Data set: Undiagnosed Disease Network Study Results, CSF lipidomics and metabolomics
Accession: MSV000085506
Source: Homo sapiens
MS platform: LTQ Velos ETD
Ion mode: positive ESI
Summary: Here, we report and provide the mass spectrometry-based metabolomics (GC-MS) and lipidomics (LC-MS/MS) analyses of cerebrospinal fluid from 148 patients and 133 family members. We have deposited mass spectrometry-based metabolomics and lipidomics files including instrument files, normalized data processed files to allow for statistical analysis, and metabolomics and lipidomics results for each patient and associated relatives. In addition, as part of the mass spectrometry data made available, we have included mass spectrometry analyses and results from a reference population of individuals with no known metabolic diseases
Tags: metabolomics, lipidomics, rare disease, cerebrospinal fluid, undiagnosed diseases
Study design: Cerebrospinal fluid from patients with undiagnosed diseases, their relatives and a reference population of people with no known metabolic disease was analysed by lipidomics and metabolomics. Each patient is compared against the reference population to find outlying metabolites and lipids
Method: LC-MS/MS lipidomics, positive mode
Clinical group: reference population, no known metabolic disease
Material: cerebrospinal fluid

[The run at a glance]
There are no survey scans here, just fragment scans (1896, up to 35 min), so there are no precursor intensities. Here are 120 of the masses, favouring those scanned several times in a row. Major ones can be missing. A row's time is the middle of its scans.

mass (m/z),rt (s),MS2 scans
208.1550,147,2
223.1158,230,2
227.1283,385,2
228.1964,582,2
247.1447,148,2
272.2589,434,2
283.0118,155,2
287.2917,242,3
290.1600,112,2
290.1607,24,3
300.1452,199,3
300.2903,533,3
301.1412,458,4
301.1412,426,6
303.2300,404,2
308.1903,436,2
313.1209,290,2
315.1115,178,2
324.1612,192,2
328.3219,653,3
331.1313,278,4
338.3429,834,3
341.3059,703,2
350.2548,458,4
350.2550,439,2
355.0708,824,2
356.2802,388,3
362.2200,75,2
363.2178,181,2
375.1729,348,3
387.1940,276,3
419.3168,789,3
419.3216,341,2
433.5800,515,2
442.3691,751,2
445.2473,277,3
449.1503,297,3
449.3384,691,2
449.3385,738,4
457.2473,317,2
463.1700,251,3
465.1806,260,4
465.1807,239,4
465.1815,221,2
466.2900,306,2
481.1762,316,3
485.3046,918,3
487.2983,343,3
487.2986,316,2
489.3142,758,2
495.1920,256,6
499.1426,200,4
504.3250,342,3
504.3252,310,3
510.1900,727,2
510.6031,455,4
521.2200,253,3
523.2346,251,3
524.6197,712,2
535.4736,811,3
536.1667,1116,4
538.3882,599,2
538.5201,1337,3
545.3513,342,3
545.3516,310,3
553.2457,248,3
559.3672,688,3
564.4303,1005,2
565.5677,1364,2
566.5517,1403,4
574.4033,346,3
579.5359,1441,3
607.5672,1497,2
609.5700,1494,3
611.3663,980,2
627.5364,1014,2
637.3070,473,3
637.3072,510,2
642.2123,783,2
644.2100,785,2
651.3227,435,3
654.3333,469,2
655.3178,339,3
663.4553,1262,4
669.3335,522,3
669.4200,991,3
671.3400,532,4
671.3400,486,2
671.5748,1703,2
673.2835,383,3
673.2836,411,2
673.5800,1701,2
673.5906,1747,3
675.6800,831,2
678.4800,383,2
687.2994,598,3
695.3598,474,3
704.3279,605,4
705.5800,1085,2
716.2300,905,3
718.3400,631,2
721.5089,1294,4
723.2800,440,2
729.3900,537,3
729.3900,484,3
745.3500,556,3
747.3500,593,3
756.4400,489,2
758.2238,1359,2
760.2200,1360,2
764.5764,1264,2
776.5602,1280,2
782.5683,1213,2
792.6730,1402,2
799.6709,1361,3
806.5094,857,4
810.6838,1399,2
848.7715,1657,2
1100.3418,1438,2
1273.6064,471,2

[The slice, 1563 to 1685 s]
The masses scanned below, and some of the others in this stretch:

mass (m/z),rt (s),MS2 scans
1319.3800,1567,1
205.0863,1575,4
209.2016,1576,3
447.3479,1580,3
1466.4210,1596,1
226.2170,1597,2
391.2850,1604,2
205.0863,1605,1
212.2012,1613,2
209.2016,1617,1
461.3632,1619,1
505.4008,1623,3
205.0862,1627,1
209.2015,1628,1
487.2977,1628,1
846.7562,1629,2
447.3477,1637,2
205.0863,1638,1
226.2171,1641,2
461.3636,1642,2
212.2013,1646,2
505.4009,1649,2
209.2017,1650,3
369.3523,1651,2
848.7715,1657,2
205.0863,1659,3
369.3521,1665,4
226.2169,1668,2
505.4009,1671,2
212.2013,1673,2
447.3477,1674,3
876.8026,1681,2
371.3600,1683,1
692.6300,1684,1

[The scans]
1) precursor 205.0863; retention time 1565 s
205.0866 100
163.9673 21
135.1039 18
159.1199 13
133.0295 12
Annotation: Tentative composition C12H13O3+. This scan alone may not settle the call.

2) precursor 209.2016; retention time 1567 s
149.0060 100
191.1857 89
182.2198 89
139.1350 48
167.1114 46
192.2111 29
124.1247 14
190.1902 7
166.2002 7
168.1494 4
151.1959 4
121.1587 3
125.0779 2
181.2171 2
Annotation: The ion is C13H25N2+. This scan alone may not settle the call. Some main peaks are unassigned, so the spectrum may be mixed.

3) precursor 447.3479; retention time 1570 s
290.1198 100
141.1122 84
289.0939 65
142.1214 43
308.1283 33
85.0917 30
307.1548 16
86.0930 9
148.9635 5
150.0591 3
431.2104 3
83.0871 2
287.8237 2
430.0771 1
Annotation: Tentative composition C28H47O4+. This scan alone may not settle the call. Some main peaks are unassigned, so the spectrum may be mixed.

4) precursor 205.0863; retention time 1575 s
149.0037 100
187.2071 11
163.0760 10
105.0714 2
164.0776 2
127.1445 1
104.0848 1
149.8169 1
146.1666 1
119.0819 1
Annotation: Tentative composition C12H13O3+. This scan alone may not settle the call. Some main peaks are unassigned, so the spectrum may be mixed.

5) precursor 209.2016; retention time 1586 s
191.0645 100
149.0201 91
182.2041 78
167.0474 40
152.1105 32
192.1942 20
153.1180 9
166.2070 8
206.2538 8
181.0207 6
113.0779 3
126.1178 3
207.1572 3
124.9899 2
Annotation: The ion is C13H25N2+. This scan alone may not settle the call. Some main peaks are unassigned, so the spectrum may be mixed.

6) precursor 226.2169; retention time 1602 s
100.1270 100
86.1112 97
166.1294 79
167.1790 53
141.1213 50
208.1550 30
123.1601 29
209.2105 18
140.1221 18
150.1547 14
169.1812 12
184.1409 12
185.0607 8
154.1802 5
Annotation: Tentative composition C14H28NO+. This scan alone may not settle the call. Some main peaks are unassigned, so the spectrum may be mixed.

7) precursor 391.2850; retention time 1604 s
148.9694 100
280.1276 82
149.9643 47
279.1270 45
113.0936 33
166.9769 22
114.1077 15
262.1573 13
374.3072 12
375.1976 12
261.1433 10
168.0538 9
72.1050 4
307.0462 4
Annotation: Tentative composition C24H39O4+. Some main peaks are unassigned, so the spectrum may be mixed.

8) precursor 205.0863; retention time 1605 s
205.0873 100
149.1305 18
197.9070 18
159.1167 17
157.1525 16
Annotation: The ion is C12H13O3+. This scan alone may not settle the call.

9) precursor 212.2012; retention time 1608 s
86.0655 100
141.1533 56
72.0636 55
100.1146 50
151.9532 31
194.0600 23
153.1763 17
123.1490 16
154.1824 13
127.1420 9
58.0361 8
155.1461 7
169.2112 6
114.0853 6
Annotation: Tentative composition C13H26NO+. Some main peaks are unassigned, so the spectrum may be mixed.

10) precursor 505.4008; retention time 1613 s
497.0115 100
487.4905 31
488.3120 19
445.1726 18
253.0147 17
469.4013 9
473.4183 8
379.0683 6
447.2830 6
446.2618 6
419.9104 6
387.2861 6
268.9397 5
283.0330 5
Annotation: Tentative composition C30H53N2O4+. This scan alone may not settle the call.

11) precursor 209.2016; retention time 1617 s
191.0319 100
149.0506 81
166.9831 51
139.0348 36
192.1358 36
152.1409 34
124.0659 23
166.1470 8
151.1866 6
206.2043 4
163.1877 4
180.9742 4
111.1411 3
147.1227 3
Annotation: The ion is C13H25N2+. This scan alone may not settle the call. Some main peaks are unassigned, so the spectrum may be mixed.

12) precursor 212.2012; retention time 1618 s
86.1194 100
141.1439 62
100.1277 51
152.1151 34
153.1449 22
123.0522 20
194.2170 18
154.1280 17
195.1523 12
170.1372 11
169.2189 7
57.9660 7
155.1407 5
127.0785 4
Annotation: Tentative composition C13H26NO+. Some main peaks are unassigned, so the spectrum may be mixed.

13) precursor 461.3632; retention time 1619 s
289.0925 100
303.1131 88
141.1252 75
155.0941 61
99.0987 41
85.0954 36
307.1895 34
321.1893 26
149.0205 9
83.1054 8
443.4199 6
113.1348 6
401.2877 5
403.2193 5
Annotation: Tentative composition C29H49O4+. Another ion of the same compound would help confirm this. Some main peaks are unassigned, so the spectrum may be mixed.

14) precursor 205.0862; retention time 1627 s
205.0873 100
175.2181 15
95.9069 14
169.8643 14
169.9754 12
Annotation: Tentative composition C12H13O3+.

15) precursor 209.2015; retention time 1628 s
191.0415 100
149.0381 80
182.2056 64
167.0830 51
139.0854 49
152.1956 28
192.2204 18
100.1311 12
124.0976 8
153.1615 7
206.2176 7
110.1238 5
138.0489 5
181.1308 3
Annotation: The ion is C13H25N2+. This scan alone may not settle the call. Some main peaks are unassigned, so the spectrum may be mixed.

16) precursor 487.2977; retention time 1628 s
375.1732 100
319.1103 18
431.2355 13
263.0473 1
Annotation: Tentatively CC(C)(C)c1cc2c(c(C(C)(C)C)c1)OP(=O)(O)Oc1c(cc(C(C)(C)C)cc1C(C)(C)C)C2 (C29H43O4P, [M+H]+). Likely class: Organic phosphoric acids and derivatives.
Possible structures for C29H43O4P [M+H]+ (probability):
- CC(C)(C)c1cc2c(c(C(C)(C)C)c1)OP(=O)(O)Oc1c(cc(C(C)(C)C)cc1C(C)(C)C)C2: 0.54
- CC(C)(C)c1ccc2c(C(C)(C)C)c1Cc1c(C(C)(C)C)ccc(c1C(C)(C)C)OP(=O)(O)O2: 0.04
- COP1(=O)Oc2c(cc(C(C)(C)C)cc2C(C)(C)C)-c2cc(C(C)(C)C)cc(C(C)(C)C)c2O1: 0.04
- CC(C)(C)c1cc2c(c(C(C)(C)C)c1)Cc1c(cc(C(C)(C)C)cc1C(C)(C)C)OP(=O)(O)O2: 0.04
- none of these: 0.34
Peak assignments:
- 431.2355 C25H36O4P+
- 375.1732 C21H28O4P+
- 319.1103 C17H20O4P+

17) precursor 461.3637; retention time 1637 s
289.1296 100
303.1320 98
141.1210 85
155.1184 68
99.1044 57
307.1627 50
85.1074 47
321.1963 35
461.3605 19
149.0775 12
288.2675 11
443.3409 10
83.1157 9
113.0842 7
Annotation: Tentative composition C29H49O4+. Another ion of the same compound would help confirm this. Some main peaks are unassigned, so the spectrum may be mixed.

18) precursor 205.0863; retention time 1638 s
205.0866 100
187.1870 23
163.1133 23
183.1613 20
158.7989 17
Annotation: Tentative composition C12H13O3+.

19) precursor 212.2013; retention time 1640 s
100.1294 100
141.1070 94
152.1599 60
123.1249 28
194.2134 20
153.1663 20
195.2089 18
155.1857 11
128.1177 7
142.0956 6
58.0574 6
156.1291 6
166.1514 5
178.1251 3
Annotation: Tentative composition C13H26NO+. Some main peaks are unassigned, so the spectrum may be mixed.

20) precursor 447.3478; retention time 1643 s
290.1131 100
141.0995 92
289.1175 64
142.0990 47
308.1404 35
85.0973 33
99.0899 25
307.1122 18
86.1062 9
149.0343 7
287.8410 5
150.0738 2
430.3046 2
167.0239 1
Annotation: Tentative composition C28H47O4+. This scan alone may not settle the call. Some main peaks are unassigned, so the spectrum may be mixed.

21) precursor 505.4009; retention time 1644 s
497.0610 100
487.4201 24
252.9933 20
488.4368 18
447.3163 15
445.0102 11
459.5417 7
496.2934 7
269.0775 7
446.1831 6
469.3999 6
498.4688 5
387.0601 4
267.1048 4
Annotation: Tentative composition C30H53N2O4+. This scan alone may not settle the call. Some main peaks are unassigned, so the spectrum may be mixed.

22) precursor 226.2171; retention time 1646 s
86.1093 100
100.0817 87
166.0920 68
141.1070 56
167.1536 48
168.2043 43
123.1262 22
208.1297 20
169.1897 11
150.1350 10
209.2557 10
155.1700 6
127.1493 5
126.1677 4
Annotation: Tentative composition C14H28NO+. Some main peaks are unassigned, so the spectrum may be mixed.

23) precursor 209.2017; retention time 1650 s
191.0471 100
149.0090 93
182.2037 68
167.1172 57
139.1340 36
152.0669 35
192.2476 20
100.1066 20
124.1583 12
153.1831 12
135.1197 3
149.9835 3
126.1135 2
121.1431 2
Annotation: The ion is C13H25N2+. This scan alone may not settle the call. Some main peaks are unassigned, so the spectrum may be mixed.

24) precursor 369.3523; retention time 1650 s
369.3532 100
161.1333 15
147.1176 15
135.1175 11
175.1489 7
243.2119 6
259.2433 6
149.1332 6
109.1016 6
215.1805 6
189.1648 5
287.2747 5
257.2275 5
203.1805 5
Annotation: Tentatively Cholesterol, CC(C)CCCC(C)C1CCC2C3CC=C4CC(O)CCC4(C)C3CCC12C (C27H46O, [M+H-H2O]+). Likely class: Steroids and steroid derivatives.
Possible structures for C27H46O [M+H-H2O]+ (probability):
- Cholesterol, CC(C)CCCC(C)C1CCC2C3CC=C4CC(O)CCC4(C)C3CCC12C: 0.61
- none of these: 0.39
Peak assignments:
- 369.3532 C27H45+ (precursor)
- 287.2747 C21H35+
- 259.2433 C19H31+
- 257.2275 C19H29+
- 243.2119 C18H27+
- 215.1805 C16H23+
- 203.1805 C15H23+
- 189.1648 C14H21+
- 175.1489 C13H19+
- 161.1333 C12H17+
- 149.1332 C11H17+
- 147.1176 C11H15+
- 135.1175 C10H15+
- 109.1016 C8H13+

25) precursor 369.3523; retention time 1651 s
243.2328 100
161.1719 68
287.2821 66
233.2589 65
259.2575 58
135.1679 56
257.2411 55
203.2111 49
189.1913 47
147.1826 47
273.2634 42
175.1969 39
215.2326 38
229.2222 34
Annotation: The ion is C27H45+. This scan alone may not settle the call. Some main peaks are unassigned, so the spectrum may be mixed.

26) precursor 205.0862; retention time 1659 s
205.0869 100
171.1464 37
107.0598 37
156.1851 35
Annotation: Tentative composition C12H13O3+. This scan alone may not settle the call.

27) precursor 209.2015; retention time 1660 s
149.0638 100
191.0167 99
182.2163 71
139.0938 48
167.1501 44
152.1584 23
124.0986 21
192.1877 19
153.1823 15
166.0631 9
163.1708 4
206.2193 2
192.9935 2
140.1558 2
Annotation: Tentative composition C13H25N2+. This scan alone may not settle the call. Some main peaks are unassigned, so the spectrum may be mixed.

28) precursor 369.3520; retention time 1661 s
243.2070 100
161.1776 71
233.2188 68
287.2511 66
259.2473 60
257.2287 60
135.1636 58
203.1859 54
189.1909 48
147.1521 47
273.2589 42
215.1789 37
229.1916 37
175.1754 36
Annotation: Tentative composition C27H45+. This scan alone may not settle the call. Some main peaks are unassigned, so the spectrum may be mixed.

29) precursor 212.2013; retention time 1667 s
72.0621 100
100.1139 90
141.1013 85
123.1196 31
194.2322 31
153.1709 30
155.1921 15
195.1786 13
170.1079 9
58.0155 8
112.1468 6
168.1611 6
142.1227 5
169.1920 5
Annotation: Tentative composition C13H26NO+. Some main peaks are unassigned, so the spectrum may be mixed.

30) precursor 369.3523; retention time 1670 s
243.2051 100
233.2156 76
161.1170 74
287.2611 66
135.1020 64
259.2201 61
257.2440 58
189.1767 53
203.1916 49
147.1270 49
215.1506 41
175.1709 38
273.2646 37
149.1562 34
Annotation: The ion is C27H45+. This scan alone may not settle the call. Some main peaks are unassigned, so the spectrum may be mixed.

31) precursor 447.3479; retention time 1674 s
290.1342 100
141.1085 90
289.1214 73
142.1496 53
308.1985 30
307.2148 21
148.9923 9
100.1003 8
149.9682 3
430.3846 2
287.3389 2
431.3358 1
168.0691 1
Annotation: Tentative composition C28H47O4+. This scan alone may not settle the call. Some main peaks are unassigned, so the spectrum may be mixed.

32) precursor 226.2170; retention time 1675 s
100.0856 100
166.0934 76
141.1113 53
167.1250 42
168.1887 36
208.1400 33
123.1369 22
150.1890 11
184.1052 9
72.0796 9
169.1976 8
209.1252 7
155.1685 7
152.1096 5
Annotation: Tentative composition C14H28NO+. This scan alone may not settle the call. Some main peaks are unassigned, so the spectrum may be mixed.

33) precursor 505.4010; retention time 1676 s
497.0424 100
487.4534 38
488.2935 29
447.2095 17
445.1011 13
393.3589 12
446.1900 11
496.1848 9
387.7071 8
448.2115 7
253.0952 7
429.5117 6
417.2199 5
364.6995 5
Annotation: Tentative composition C30H53N2O4+. This scan alone may not settle the call. Some main peaks are unassigned, so the spectrum may be mixed.

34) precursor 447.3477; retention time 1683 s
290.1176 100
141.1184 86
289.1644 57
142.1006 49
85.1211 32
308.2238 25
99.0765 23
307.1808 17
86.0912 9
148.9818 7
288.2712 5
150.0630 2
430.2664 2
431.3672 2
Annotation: Tentative composition C28H47O4+. This scan alone may not settle the call. Some main peaks are unassigned, so the spectrum may be mixed.

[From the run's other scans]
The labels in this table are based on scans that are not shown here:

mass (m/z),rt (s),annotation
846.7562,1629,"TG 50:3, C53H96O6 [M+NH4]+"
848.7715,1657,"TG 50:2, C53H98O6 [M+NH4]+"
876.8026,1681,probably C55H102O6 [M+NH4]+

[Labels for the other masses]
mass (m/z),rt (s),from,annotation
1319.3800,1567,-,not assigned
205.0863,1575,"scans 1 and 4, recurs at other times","tentatively C12H13O3+ (perhaps background, or a peak's tail)"
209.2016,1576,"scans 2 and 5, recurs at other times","probably C13H25N2+ (the spectrum may be mixed) (perhaps background, or a peak's tail)"
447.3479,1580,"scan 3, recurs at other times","tentatively C28H47O4+ (the spectrum may be mixed) (perhaps background, or a peak's tail)"
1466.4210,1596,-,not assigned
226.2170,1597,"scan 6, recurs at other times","tentatively C14H28NO+ (the spectrum may be mixed) (perhaps background, or a peak's tail)"
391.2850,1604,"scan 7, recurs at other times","tentatively C24H39O4+ (the spectrum may be mixed) (perhaps background, or a peak's tail)"
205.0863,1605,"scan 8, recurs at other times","probably C12H13O3+ (perhaps background, or a peak's tail)"
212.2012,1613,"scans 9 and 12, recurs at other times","tentatively C13H26NO+ (the spectrum may be mixed) (perhaps background, or a peak's tail)"
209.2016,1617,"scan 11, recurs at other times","probably C13H25N2+ (the spectrum may be mixed) (perhaps background, or a peak's tail)"
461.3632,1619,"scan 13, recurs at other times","tentatively C29H49O4+ (the spectrum may be mixed) (perhaps background, or a peak's tail)"
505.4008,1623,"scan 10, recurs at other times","tentatively C30H53N2O4+ (perhaps background, or a peak's tail)"
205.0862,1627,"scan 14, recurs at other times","tentatively C12H13O3+ (perhaps background, or a peak's tail)"
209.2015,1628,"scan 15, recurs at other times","probably C13H25N2+ (the spectrum may be mixed) (perhaps background, or a peak's tail)"
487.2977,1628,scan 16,"tentatively CC(C)(C)c1cc2c(c(C(C)(C)C)c1)OP(=O)(O)Oc1c(cc(C(C)(C)C)cc1C(C)(C)C)C2, C29H43O4P [M+H]+, usually a lab contaminant"
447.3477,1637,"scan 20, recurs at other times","tentatively C28H47O4+ (the spectrum may be mixed) (perhaps background, or a peak's tail)"
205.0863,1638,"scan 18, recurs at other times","tentatively C12H13O3+ (perhaps background, or a peak's tail)"
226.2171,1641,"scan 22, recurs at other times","tentatively C14H28NO+ (the spectrum may be mixed) (perhaps background, or a peak's tail)"
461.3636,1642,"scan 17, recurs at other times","tentatively C29H49O4+ (the spectrum may be mixed) (perhaps background, or a peak's tail)"
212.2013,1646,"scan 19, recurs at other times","tentatively C13H26NO+ (the spectrum may be mixed) (perhaps background, or a peak's tail)"
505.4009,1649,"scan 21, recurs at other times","tentatively C30H53N2O4+ (the spectrum may be mixed) (perhaps background, or a peak's tail)"
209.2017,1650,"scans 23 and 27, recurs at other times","probably C13H25N2+ (the spectrum may be mixed) (perhaps background, or a peak's tail)"
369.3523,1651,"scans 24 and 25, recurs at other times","tentatively Cholesterol, C27H46O [M+H-H2O]+ (perhaps background, or a peak's tail)"
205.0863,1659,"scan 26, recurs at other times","tentatively C12H13O3+ (perhaps background, or a peak's tail)"
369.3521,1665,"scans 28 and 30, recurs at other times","tentatively C27H45+ (the spectrum may be mixed) (perhaps background, or a peak's tail)"
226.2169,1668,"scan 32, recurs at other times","tentatively C14H28NO+ (the spectrum may be mixed) (perhaps background, or a peak's tail)"
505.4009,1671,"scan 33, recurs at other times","tentatively C30H53N2O4+ (the spectrum may be mixed) (perhaps background, or a peak's tail)"
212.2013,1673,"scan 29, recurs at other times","tentatively C13H26NO+ (the spectrum may be mixed) (perhaps background, or a peak's tail)"
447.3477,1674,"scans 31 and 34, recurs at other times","tentatively C28H47O4+ (the spectrum may be mixed) (perhaps background, or a peak's tail)"
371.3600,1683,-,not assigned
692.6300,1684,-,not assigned